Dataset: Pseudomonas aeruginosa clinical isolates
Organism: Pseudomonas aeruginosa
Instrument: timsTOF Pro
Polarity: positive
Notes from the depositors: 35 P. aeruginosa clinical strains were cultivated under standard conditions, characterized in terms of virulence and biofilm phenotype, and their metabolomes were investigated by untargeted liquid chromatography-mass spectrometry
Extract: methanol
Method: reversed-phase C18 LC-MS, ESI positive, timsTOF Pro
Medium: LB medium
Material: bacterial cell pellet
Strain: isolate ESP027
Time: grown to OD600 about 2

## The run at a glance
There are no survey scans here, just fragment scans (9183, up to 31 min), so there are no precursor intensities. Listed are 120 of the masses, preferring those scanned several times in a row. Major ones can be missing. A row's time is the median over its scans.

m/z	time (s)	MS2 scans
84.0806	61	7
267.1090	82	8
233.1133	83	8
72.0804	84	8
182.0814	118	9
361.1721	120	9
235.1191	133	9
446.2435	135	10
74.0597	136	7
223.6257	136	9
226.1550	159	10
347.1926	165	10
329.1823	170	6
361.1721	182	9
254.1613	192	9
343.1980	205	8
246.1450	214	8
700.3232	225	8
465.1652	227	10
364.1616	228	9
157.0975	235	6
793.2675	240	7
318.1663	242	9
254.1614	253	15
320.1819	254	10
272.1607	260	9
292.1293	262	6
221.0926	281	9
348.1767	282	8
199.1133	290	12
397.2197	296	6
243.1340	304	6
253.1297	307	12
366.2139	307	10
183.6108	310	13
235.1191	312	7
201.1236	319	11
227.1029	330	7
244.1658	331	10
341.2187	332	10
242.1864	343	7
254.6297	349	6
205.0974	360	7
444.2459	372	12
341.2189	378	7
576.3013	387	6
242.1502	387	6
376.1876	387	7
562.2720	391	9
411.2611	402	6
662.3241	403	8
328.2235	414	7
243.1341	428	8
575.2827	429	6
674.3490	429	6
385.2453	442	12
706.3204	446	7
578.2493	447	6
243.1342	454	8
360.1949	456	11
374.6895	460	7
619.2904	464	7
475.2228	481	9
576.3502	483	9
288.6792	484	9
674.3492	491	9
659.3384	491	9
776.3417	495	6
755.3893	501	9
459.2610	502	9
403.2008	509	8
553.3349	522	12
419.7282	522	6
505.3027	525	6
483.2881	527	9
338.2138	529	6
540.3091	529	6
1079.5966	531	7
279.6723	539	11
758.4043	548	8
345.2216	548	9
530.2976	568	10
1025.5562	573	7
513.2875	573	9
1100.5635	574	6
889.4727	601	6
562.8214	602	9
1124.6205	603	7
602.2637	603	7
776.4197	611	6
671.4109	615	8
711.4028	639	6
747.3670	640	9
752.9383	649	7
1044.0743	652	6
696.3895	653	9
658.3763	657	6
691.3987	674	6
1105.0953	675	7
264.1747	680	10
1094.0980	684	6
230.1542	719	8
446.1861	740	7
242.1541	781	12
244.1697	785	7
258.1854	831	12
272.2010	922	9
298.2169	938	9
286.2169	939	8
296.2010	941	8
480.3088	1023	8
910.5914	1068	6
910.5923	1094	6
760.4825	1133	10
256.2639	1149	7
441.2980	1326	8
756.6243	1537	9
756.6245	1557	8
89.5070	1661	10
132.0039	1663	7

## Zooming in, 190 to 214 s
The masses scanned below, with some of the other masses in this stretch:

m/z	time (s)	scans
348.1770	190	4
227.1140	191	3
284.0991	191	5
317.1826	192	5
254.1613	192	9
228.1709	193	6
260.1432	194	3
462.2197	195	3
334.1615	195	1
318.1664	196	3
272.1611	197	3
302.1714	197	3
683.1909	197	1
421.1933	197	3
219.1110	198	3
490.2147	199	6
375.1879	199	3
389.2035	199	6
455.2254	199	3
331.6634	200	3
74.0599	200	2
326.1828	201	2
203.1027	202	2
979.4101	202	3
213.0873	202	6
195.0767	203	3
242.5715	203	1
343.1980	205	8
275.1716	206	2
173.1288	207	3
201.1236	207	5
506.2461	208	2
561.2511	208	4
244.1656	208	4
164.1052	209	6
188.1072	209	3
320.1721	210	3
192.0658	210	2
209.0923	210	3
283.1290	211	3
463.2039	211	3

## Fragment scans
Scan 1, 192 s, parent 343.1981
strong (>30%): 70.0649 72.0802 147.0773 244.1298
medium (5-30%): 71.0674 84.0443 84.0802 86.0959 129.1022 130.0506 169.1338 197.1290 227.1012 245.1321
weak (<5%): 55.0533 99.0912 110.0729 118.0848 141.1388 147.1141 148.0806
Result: Tentatively Val-Pro-Gln, CC(C)C(N)C(=O)N1CCCC1C(=O)NC(CCC(N)=O)C(=O)O or a related isomer (C15H26N4O5, [M+H]+). (p = 0.59). Likely class: Carboxylic acids and derivatives.
Peak assignments: 70.0649 C4H8N+; 72.0802 C4H10N+; 84.0443 C4H6NO+; 84.0802 C5H10N+; 86.0959 C5H12N+; 129.1022 C6H13N2O+; 130.0506 C5H8NO3+; 147.0773 C5H11N2O3+; 169.1338 C9H17N2O+; 197.1290 C10H17N2O2+; 244.1298 C10H18N3O4+ (C5H9NO lost)

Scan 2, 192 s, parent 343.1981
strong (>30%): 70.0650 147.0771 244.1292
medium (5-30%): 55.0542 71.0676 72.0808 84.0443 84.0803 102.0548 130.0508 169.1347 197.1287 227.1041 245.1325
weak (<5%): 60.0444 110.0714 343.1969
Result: Tentatively Val-Pro-Gln, CC(C)C(N)C(=O)N1CCCC1C(=O)NC(CCC(N)=O)C(=O)O or a related isomer (C15H26N4O5, [M+H]+). (p = 0.59).
Peak assignments: 55.0542 C4H7+; 70.0650 C4H8N+; 72.0808 C4H10N+; 84.0443 C4H6NO+; 84.0803 C5H10N+; 102.0548 C4H8NO2+; 110.0714 C5H8N3+; 130.0508 C5H8NO3+; 147.0771 C5H11N2O3+; 169.1347 C9H17N2O+; 197.1287 C10H17N2O2+; 244.1292 C10H18N3O4+ (C5H9NO lost); 343.1969 precursor

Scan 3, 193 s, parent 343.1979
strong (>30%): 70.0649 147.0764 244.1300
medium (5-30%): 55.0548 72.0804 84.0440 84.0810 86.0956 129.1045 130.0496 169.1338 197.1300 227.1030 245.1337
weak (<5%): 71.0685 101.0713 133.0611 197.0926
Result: Tentatively Val-Pro-Gln, CC(C)C(N)C(=O)N1CCCC1C(=O)NC(CCC(N)=O)C(=O)O or a related isomer (C15H26N4O5, [M+H]+). (p = 0.59). Likely class: Carboxylic acids and derivatives.
Peak assignments: 55.0548 C4H7+; 70.0649 C4H8N+; 72.0804 C4H10N+; 84.0440 C4H6NO+; 84.0810 C5H10N+; 86.0956 C5H12N+; 130.0496 C5H8NO3+; 147.0764 C5H11N2O3+; 169.1338 C9H17N2O+; 227.1030 C10H15N2O4+; 244.1300 C10H18N3O4+ (C5H9NO lost)

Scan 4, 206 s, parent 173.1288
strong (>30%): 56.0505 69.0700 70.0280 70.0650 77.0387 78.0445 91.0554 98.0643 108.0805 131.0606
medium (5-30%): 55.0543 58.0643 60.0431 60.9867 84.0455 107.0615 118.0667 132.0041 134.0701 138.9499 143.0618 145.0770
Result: Tentative composition C8H17N2O2+. Possibly formed in the source.

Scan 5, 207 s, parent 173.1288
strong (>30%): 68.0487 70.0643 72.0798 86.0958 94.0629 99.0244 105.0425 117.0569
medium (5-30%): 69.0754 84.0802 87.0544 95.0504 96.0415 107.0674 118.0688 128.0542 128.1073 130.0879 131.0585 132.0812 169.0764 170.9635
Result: Tentative composition C8H17N2O2+. Possibly formed in the source.

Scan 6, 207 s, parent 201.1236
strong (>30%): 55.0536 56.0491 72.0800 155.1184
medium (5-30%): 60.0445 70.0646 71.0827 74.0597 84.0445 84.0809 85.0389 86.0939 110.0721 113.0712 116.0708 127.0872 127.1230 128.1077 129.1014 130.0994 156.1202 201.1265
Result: Ion C9H17N2O3+, likely [M+H]+ of C9H16N2O3; structure open. (p = 0.87). Likely class: Carboxylic acids and derivatives.
Ranked candidates for C9H16N2O3 [M+H]+: 3-[(1R)-1-hydroxyethyl]-6-propan-2-ylpiperazine-2,5-dione, CC(C)C1NC(=O)C(C(C)O)NC1=O, p=0.15; none of these, p=0.85
Peak assignments: 55.0536 C4H7+; 56.0491 C3H6N+; 60.0445 C2H6NO+; 70.0646 C4H8N+; 72.0800 C4H10N+; 74.0597 C3H8NO+; 84.0445 C4H6NO+; 84.0809 C5H10N+; 85.0389 C3H5N2O+; 113.0712 C5H9N2O+ (C4H8O2 lost); 116.0708 C5H10NO2+ (C4H7NO lost); 127.0872 C6H11N2O+ (C3H6O2 lost); 127.1230 C7H15N2+ (C2H2O3 lost); 128.1077 C7H14NO+ (C2H3NO2 lost); 155.1184 C8H15N2O+ (CH2O2 lost)

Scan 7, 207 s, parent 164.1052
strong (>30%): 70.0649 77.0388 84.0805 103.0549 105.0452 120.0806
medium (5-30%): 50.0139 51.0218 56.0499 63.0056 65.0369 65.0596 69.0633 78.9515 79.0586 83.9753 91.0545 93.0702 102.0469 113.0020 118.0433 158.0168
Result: By mass alone: 120.0806 C8H10N+, 105.0452 C6H5N2+, 84.0805 C5H10N+, 70.0649 C4H8N+, 56.0499 C3H6N+. Commonly read as 120.0806 (phenylalanine immonium), 84.0805 (lysine or pipecolate immonium), 70.0649 (proline immonium), though other structures fit. Formula: undetermined. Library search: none.

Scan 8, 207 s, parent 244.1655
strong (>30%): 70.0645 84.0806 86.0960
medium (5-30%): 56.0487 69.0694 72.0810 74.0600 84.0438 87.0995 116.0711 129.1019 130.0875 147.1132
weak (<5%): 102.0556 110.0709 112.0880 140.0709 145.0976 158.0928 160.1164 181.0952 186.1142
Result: Ion C11H22N3O3+, likely [M+H]+ of C11H21N3O3; structure open. (p = 0.87). Likely class: Carboxylic acids and derivatives.
Peak assignments: 56.0487 C3H6N+; 69.0694 C5H9+; 70.0645 C4H8N+; 72.0810 C4H10N+; 74.0600 C3H8NO+; 84.0438 C4H6NO+; 84.0806 C5H10N+; 86.0960 C5H12N+; 102.0556 C4H8NO2+; 116.0711 C5H10NO2+; 129.1019 C6H13N2O+; 145.0976 C6H13N2O2+ (C5H9NO lost); 147.1132 C6H15N2O2+ (C5H7NO lost); 158.0928 C6H12N3O2+ (C5H10O lost)

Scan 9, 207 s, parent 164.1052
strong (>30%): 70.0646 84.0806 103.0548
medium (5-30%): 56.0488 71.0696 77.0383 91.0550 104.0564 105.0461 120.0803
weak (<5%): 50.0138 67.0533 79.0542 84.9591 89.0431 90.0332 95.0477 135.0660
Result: By mass alone: 84.0806 C5H10N+, 77.0383 C6H5+, 70.0646 C4H8N+. Commonly read as 84.0806 (lysine or pipecolate immonium), 70.0646 (proline immonium), though other structures fit. Formula: undetermined. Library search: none.

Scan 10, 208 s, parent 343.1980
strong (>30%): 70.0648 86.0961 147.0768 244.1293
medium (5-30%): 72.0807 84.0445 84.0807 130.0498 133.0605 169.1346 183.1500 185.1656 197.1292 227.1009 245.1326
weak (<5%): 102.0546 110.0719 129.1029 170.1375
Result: Tentatively Val-Pro-Gln, CC(C)C(N)C(=O)N1CCCC1C(=O)NC(CCC(N)=O)C(=O)O or a related isomer (C15H26N4O5, [M+H]+). (p = 0.58).
Peak assignments: 70.0648 C4H8N+; 72.0807 C4H10N+; 84.0445 C4H6NO+; 84.0807 C5H10N+; 86.0961 C5H12N+; 110.0719 C5H8N3+; 129.1029 C6H13N2O+; 130.0498 C5H8NO3+; 133.0605 C4H9N2O3+; 147.0768 C5H11N2O3+; 169.1346 C9H17N2O+; 183.1500 C10H19N2O+; 185.1656 C10H21N2O+; 197.1292 C10H17N2O2+; 244.1293 C10H18N3O4+ (C5H9NO lost)

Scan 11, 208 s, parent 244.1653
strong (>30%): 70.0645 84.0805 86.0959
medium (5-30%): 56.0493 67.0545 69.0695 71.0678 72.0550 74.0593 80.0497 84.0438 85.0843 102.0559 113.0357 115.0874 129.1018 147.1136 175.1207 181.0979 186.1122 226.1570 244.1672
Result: Ion C11H22N3O3+, likely [M+H]+ of C11H21N3O3; structure open. (p = 0.86). Likely class: Carboxylic acids and derivatives.
Peak assignments: 56.0493 C3H6N+; 67.0545 C5H7+; 69.0695 C5H9+; 70.0645 C4H8N+; 74.0593 C3H8NO+; 80.0497 C5H6N+; 84.0438 C4H6NO+; 84.0805 C5H10N+; 86.0959 C5H12N+; 102.0559 C4H8NO2+; 113.0357 C4H5N2O2+; 115.0874 C5H11N2O+; 129.1018 C6H13N2O+; 147.1136 C6H15N2O2+ (C5H7NO lost); 181.0979 C9H13N2O2+; 186.1122 C9H16NO3+ (C2H6N2 lost); 244.1672 precursor

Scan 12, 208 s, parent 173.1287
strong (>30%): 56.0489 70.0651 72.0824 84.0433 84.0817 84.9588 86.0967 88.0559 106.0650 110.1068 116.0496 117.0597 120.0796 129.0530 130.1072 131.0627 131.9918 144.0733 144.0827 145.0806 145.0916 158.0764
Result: Tentative composition C8H17N2O2+. Possibly formed in the source.

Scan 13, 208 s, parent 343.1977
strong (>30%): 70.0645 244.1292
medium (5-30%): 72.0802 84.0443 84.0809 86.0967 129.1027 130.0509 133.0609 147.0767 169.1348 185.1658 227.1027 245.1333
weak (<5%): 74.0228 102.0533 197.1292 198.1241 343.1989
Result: Tentatively Val-Pro-Gln, CC(C)C(N)C(=O)N1CCCC1C(=O)NC(CCC(N)=O)C(=O)O or a related isomer (C15H26N4O5, [M+H]+). (p = 0.58). Likely class: Carboxylic acids and derivatives.
Peak assignments: 70.0645 C4H8N+; 72.0802 C4H10N+; 84.0443 C4H6NO+; 84.0809 C5H10N+; 86.0967 C5H12N+; 129.1027 C6H13N2O+; 130.0509 C5H8NO3+; 133.0609 C4H9N2O3+; 147.0767 C5H11N2O3+; 169.1348 C9H17N2O+; 185.1658 C10H21N2O+; 197.1292 C10H17N2O2+; 227.1027 C10H15N2O4+; 244.1292 C10H18N3O4+ (C5H9NO lost); 343.1989 precursor

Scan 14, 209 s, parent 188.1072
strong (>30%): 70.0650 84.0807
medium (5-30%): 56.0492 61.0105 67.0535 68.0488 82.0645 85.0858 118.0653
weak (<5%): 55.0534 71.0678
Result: Tentative composition C12H14NO+. The call may need more than this one scan. (p = 0.66).
Peak assignments: 56.0492 C3H6N+; 67.0535 C5H7+; 68.0488 C4H6N+; 70.0650 C4H8N+; 82.0645 C5H8N+; 84.0807 C5H10N+; 118.0653 C8H8N+ (C4H6O lost)

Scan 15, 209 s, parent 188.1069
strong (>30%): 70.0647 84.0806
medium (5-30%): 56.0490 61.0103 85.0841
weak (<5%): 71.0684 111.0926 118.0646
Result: Ranked ion formulas (unconfirmed): C12H14NO+ 0.87. Under C12H14NO+: assigned product ions: 84.0806 C5H10N+, 70.0647 C4H8N+, 56.0490 C3H6N+. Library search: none.

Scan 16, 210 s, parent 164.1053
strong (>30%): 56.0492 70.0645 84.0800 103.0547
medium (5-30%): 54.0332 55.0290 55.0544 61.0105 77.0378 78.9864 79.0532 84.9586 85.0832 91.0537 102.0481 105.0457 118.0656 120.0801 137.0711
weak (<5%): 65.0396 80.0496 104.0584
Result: By mass alone: 118.0656 C8H8N+, 56.0492 C3H6N+, 55.0544 C4H7+. Formula: undetermined. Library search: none.

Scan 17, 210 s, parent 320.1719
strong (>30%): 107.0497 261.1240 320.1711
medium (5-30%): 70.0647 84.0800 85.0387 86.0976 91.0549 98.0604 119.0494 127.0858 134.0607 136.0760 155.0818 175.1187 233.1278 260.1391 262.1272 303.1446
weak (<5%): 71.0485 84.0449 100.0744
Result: Tentatively N=C(N)NCCCC1NC(=O)C(Cc2ccc(O)cc2)NC1=O or a related isomer (C15H21N5O3, [M+H]+). (p = 0.66).
Peak assignments: 70.0647 C4H8N+; 71.0485 C4H7O+; 84.0449 C4H6NO+; 84.0800 C5H10N+; 91.0549 C7H7+; 98.0604 C5H8NO+; 107.0497 C7H7O+; 119.0494 C8H7O+; 134.0607 C8H8NO+; 136.0760 C8H10NO+; 155.0818 C7H11N2O2+; 175.1187 C6H15N4O2+; 260.1391 C14H18N3O2+ (CH4N2O lost); 261.1240 C14H17N2O3+ (CH5N3 lost); 303.1446 C15H19N4O3+ (NH3 lost); 320.1711 precursor

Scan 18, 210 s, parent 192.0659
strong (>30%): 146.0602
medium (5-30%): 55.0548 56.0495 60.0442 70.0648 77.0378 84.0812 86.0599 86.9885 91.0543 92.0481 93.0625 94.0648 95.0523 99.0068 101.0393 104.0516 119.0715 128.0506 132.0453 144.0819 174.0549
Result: Ion C10H10NO3+, likely [M+H]+ of C10H9NO3; structure open. (p = 0.87).
Ranked candidates for C10H9NO3 [M+H]+: (2-oxo-2,3-dihydro-1H-indol-3-yl)acetic acid, O=C(O)CC1C(O)=Nc2ccccc21, p=0.12; none of these, p=0.88
Peak assignments: 55.0548 C4H7+; 56.0495 C3H6N+; 60.0442 C2H6NO+; 77.0378 C6H5+; 91.0543 C7H7+; 94.0648 C6H8N+ (C4H2O3 lost); 101.0393 C8H5+ (C2H5NO3 lost); 128.0506 C9H6N+ (CH2O2 + H2O lost); 132.0453 C8H6NO+ (C2H4O2 lost); 146.0602 C9H8NO+ (CH2O2 lost); 174.0549 C10H8NO2+ (H2O lost)

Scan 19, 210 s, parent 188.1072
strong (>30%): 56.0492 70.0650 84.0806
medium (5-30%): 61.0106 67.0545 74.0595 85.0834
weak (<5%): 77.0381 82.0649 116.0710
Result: Ranked ion formulas (unconfirmed): C12H14NO+ 0.87. Under C12H14NO+: peaks explained: 84.0806 C5H10N+, 82.0649 C5H8N+, 74.0595 C3H8NO+, 70.0650 C4H8N+, 67.0545 C5H7+, 56.0492 C3H6N+. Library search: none.

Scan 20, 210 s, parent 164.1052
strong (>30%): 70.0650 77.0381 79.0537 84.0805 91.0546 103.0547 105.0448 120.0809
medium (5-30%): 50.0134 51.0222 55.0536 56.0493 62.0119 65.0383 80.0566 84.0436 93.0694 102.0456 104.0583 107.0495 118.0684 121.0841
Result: Ion C10H14NO+, likely [M+H]+ of C10H13NO; structure open. (p = 0.77).
Peak assignments: 51.0222 C4H3+; 55.0536 C4H7+; 56.0493 C3H6N+; 65.0383 C5H5+ (C5H9NO lost); 70.0650 C4H8N+ (C6H6O lost); 77.0381 C6H5+ (C4H9NO lost); 79.0537 C6H7+ (C4H7NO lost); 84.0436 C4H6NO+ (C6H8 lost); 84.0805 C5H10N+ (C5H4O lost); 91.0546 C7H7+ (C3H7NO lost); 93.0694 C7H9+ (C3H5NO lost); 103.0547 C8H7+ (C2H7NO lost); 120.0809 C8H10N+ (C2H4O lost)

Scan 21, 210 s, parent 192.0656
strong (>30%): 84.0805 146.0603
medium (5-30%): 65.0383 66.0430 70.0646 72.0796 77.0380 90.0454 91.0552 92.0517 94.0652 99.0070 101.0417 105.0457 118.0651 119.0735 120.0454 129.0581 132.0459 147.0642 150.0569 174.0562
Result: Ion C10H10NO3+, likely [M+H]+ of C10H9NO3; structure open. (p = 0.75).
Ranked candidates for C10H9NO3 [M+H]+: (2-oxo-2,3-dihydro-1H-indol-3-yl)acetic acid, O=C(O)CC1C(O)=Nc2ccccc21, p=0.10; none of these, p=0.90
Peak assignments: 65.0383 C5H5+; 77.0380 C6H5+; 91.0552 C7H7+; 94.0652 C6H8N+ (C4H2O3 lost); 99.0070 C4H3O3+ (C6H7N lost); 118.0651 C8H8N+ (C2H2O3 lost); 120.0454 C7H6NO+ (C3H4O2 lost); 146.0603 C9H8NO+ (CH2O2 lost); 174.0562 C10H8NO2+ (H2O lost)

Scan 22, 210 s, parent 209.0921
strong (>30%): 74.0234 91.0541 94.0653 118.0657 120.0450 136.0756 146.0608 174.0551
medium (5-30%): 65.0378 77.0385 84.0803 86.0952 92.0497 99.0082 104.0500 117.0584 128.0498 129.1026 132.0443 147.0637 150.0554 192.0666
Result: C10H12N2O3, seen as [M+H]+. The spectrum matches Kynurenine, Nc1ccccc1C(=O)CC(N)C(=O)O (MSI level 2). Compound class: Organic oxygen compounds > Organooxygen compounds.
Peak assignments: 74.0234 C2H4NO2+; 77.0385 C6H5+ phenyl; 91.0541 C7H7+; 92.0497 C6H6N+ from *c1ccccc1N; 94.0653 C6H8N+ from *c1ccccc1N; 99.0082 C4H3O3+; 104.0500 C7H6N+; 117.0584 C8H7N+•; 118.0657 C8H8N+ (C2H5NO3 lost); 120.0450 C7H6NO+ from *C(=O)c1ccccc1N; 128.0498 C9H6N+; 132.0443 C8H6NO+ (C2H7NO2 lost); 136.0756 C8H10NO+ from *CC(=O)c1ccccc1N; 146.0608 C9H8NO+ (CH5NO2 lost); 150.0554 C8H8NO2+ (C2H5NO lost); 174.0551 C10H8NO2+ (H2O + NH3 lost); 192.0666 C10H10NO3+ (NH3 lost)

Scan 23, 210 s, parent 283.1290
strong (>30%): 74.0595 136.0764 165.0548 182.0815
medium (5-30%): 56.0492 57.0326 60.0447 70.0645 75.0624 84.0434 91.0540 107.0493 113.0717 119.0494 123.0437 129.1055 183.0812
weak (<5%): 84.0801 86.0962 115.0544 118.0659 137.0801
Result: Likely Thr-Tyr, CC(O)C(N)C(=O)NC(Cc1ccc(O)cc1)C(=O)O or a close isomer (C13H18N2O5, [M+H]+). (p = 0.73). Likely class: Carboxylic acids and derivatives.
Peak assignments: 56.0492 C3H6N+; 57.0326 C3H5O+; 60.0447 C2H6NO+; 70.0645 C4H8N+; 74.0595 C3H8NO+; 84.0801 C5H10N+; 91.0540 C7H7+; 107.0493 C7H7O+; 113.0717 C5H9N2O+; 115.0544 C9H7+; 118.0659 C8H8N+; 119.0494 C8H7O+; 123.0437 C7H7O2+; 136.0764 C8H10NO+; 165.0548 C9H9O3+; 182.0815 C9H12NO3+

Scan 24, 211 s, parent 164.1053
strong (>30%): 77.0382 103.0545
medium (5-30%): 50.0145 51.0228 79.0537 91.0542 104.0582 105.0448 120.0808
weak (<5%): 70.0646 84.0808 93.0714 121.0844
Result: Ion C10H14NO+, likely [M+H]+ of C10H13NO; structure open. (p = 0.78).
Peak assignments: 51.0228 C4H3+; 77.0382 C6H5+ (C4H9NO lost); 79.0537 C6H7+ (C4H7NO lost); 91.0542 C7H7+ (C3H7NO lost); 103.0545 C8H7+ (C2H7NO lost); 120.0808 C8H10N+ (C2H4O lost)

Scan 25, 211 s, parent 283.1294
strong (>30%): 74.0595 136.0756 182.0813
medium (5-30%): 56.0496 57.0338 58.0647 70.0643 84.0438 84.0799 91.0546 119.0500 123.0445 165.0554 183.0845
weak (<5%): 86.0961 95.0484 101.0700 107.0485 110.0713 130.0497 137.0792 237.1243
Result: Likely Thr-Tyr, CC(O)C(N)C(=O)NC(Cc1ccc(O)cc1)C(=O)O or a close isomer (C13H18N2O5, [M+H]+). (p = 0.74). Likely class: Carboxylic acids and derivatives.
Peak assignments: 56.0496 C3H6N+; 57.0338 C3H5O+; 58.0647 C3H8N+; 70.0643 C4H8N+; 74.0595 C3H8NO+; 84.0438 C4H6NO+; 84.0799 C5H10N+; 91.0546 C7H7+; 119.0500 C8H7O+; 123.0445 C7H7O2+; 130.0497 C5H8NO3+; 136.0756 C8H10NO+; 165.0554 C9H9O3+; 182.0813 C9H12NO3+; 237.1243 C12H17N2O3+ (CH2O2 lost)

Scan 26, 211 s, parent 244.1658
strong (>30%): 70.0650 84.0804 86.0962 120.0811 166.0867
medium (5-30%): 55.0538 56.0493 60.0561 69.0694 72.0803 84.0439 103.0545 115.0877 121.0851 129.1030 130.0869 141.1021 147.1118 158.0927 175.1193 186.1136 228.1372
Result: Ion C11H22N3O3+, likely [M+H]+ of C11H21N3O3; structure open. (p = 0.77). Likely class: Carboxylic acids and derivatives.
Peak assignments: 55.0538 C4H7+; 56.0493 C3H6N+; 69.0694 C5H9+; 70.0650 C4H8N+; 72.0803 C4H10N+; 84.0439 C4H6NO+; 84.0804 C5H10N+; 86.0962 C5H12N+; 103.0545 C8H7+; 115.0877 C5H11N2O+; 120.0811 C8H10N+; 129.1030 C6H13N2O+; 130.0869 C6H12NO2+; 141.1021 C7H13N2O+; 158.0927 C6H12N3O2+ (C5H10O lost); 166.0867 C9H12NO2+; 186.1136 C9H16NO3+ (C2H6N2 lost)

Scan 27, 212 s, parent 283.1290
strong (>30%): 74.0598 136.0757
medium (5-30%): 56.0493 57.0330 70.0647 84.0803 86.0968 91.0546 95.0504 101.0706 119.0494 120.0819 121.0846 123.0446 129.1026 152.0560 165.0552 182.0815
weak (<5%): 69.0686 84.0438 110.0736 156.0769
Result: Likely Thr-Tyr, CC(O)C(N)C(=O)NC(Cc1ccc(O)cc1)C(=O)O or a close isomer (C13H18N2O5, [M+H]+). (p = 0.73). Likely class: Carboxylic acids and derivatives.
Peak assignments: 56.0493 C3H6N+; 57.0330 C3H5O+; 70.0647 C4H8N+; 74.0598 C3H8NO+; 84.0438 C4H6NO+; 84.0803 C5H10N+; 86.0968 C5H12N+; 91.0546 C7H7+; 101.0706 C4H9N2O+; 119.0494 C8H7O+; 120.0819 C8H10N+; 123.0446 C7H7O2+; 129.1026 C6H13N2O+; 136.0757 C8H10NO+; 152.0560 C4H10NO5+; 165.0552 C9H9O3+; 182.0815 C9H12NO3+

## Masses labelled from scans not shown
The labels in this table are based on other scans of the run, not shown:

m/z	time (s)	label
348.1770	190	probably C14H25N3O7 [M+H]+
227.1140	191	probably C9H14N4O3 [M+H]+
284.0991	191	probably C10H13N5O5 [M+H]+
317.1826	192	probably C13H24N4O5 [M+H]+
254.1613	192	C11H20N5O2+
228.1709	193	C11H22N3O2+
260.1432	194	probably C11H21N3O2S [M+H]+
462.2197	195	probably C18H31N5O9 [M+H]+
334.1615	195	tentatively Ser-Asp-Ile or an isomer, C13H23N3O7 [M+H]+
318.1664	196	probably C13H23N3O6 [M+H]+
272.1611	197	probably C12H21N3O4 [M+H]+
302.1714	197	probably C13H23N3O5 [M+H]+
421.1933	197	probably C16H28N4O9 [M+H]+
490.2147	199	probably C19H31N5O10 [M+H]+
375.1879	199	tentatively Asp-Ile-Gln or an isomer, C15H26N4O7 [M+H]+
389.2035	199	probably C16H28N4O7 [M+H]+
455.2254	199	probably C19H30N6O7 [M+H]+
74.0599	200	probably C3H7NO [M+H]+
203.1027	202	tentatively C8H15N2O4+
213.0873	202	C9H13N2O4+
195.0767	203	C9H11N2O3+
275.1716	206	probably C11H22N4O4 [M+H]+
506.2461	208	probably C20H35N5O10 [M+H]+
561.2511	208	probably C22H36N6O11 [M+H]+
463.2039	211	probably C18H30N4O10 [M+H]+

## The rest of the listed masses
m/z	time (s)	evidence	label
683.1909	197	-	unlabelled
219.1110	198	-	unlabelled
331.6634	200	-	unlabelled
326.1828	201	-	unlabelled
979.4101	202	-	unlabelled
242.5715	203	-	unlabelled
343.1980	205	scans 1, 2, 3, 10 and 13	tentatively Val-Pro-Gln or an isomer, C15H26N4O5 [M+H]+
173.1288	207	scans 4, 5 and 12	tentatively C8H17N2O2+
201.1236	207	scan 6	probably C9H16N2O3 [M+H]+
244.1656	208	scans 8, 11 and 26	probably C11H21N3O3 [M+H]+
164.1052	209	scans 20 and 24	probably C10H13NO [M+H]+
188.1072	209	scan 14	tentatively C12H14NO+
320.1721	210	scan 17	tentatively N=C(N)NCCCC1NC(=O)C(Cc2ccc(O)cc2)NC1=O or an isomer, C15H21N5O3 [M+H]+
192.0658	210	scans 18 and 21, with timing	probably [M+H-NH3]+ of the molecule that gives 209.0923 (putatively Kynurenine)
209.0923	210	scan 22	putatively Kynurenine, C10H12N2O3 [M+H]+
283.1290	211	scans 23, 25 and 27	likely Thr-Tyr or an isomer, C13H18N2O5 [M+H]+

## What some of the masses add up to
- At 210 s, 2 masses probably come from one molecule, putatively Kynurenine (C10H12N2O3): 209.0923 [M+H]+ and 192.0658 [M+H-NH3]+.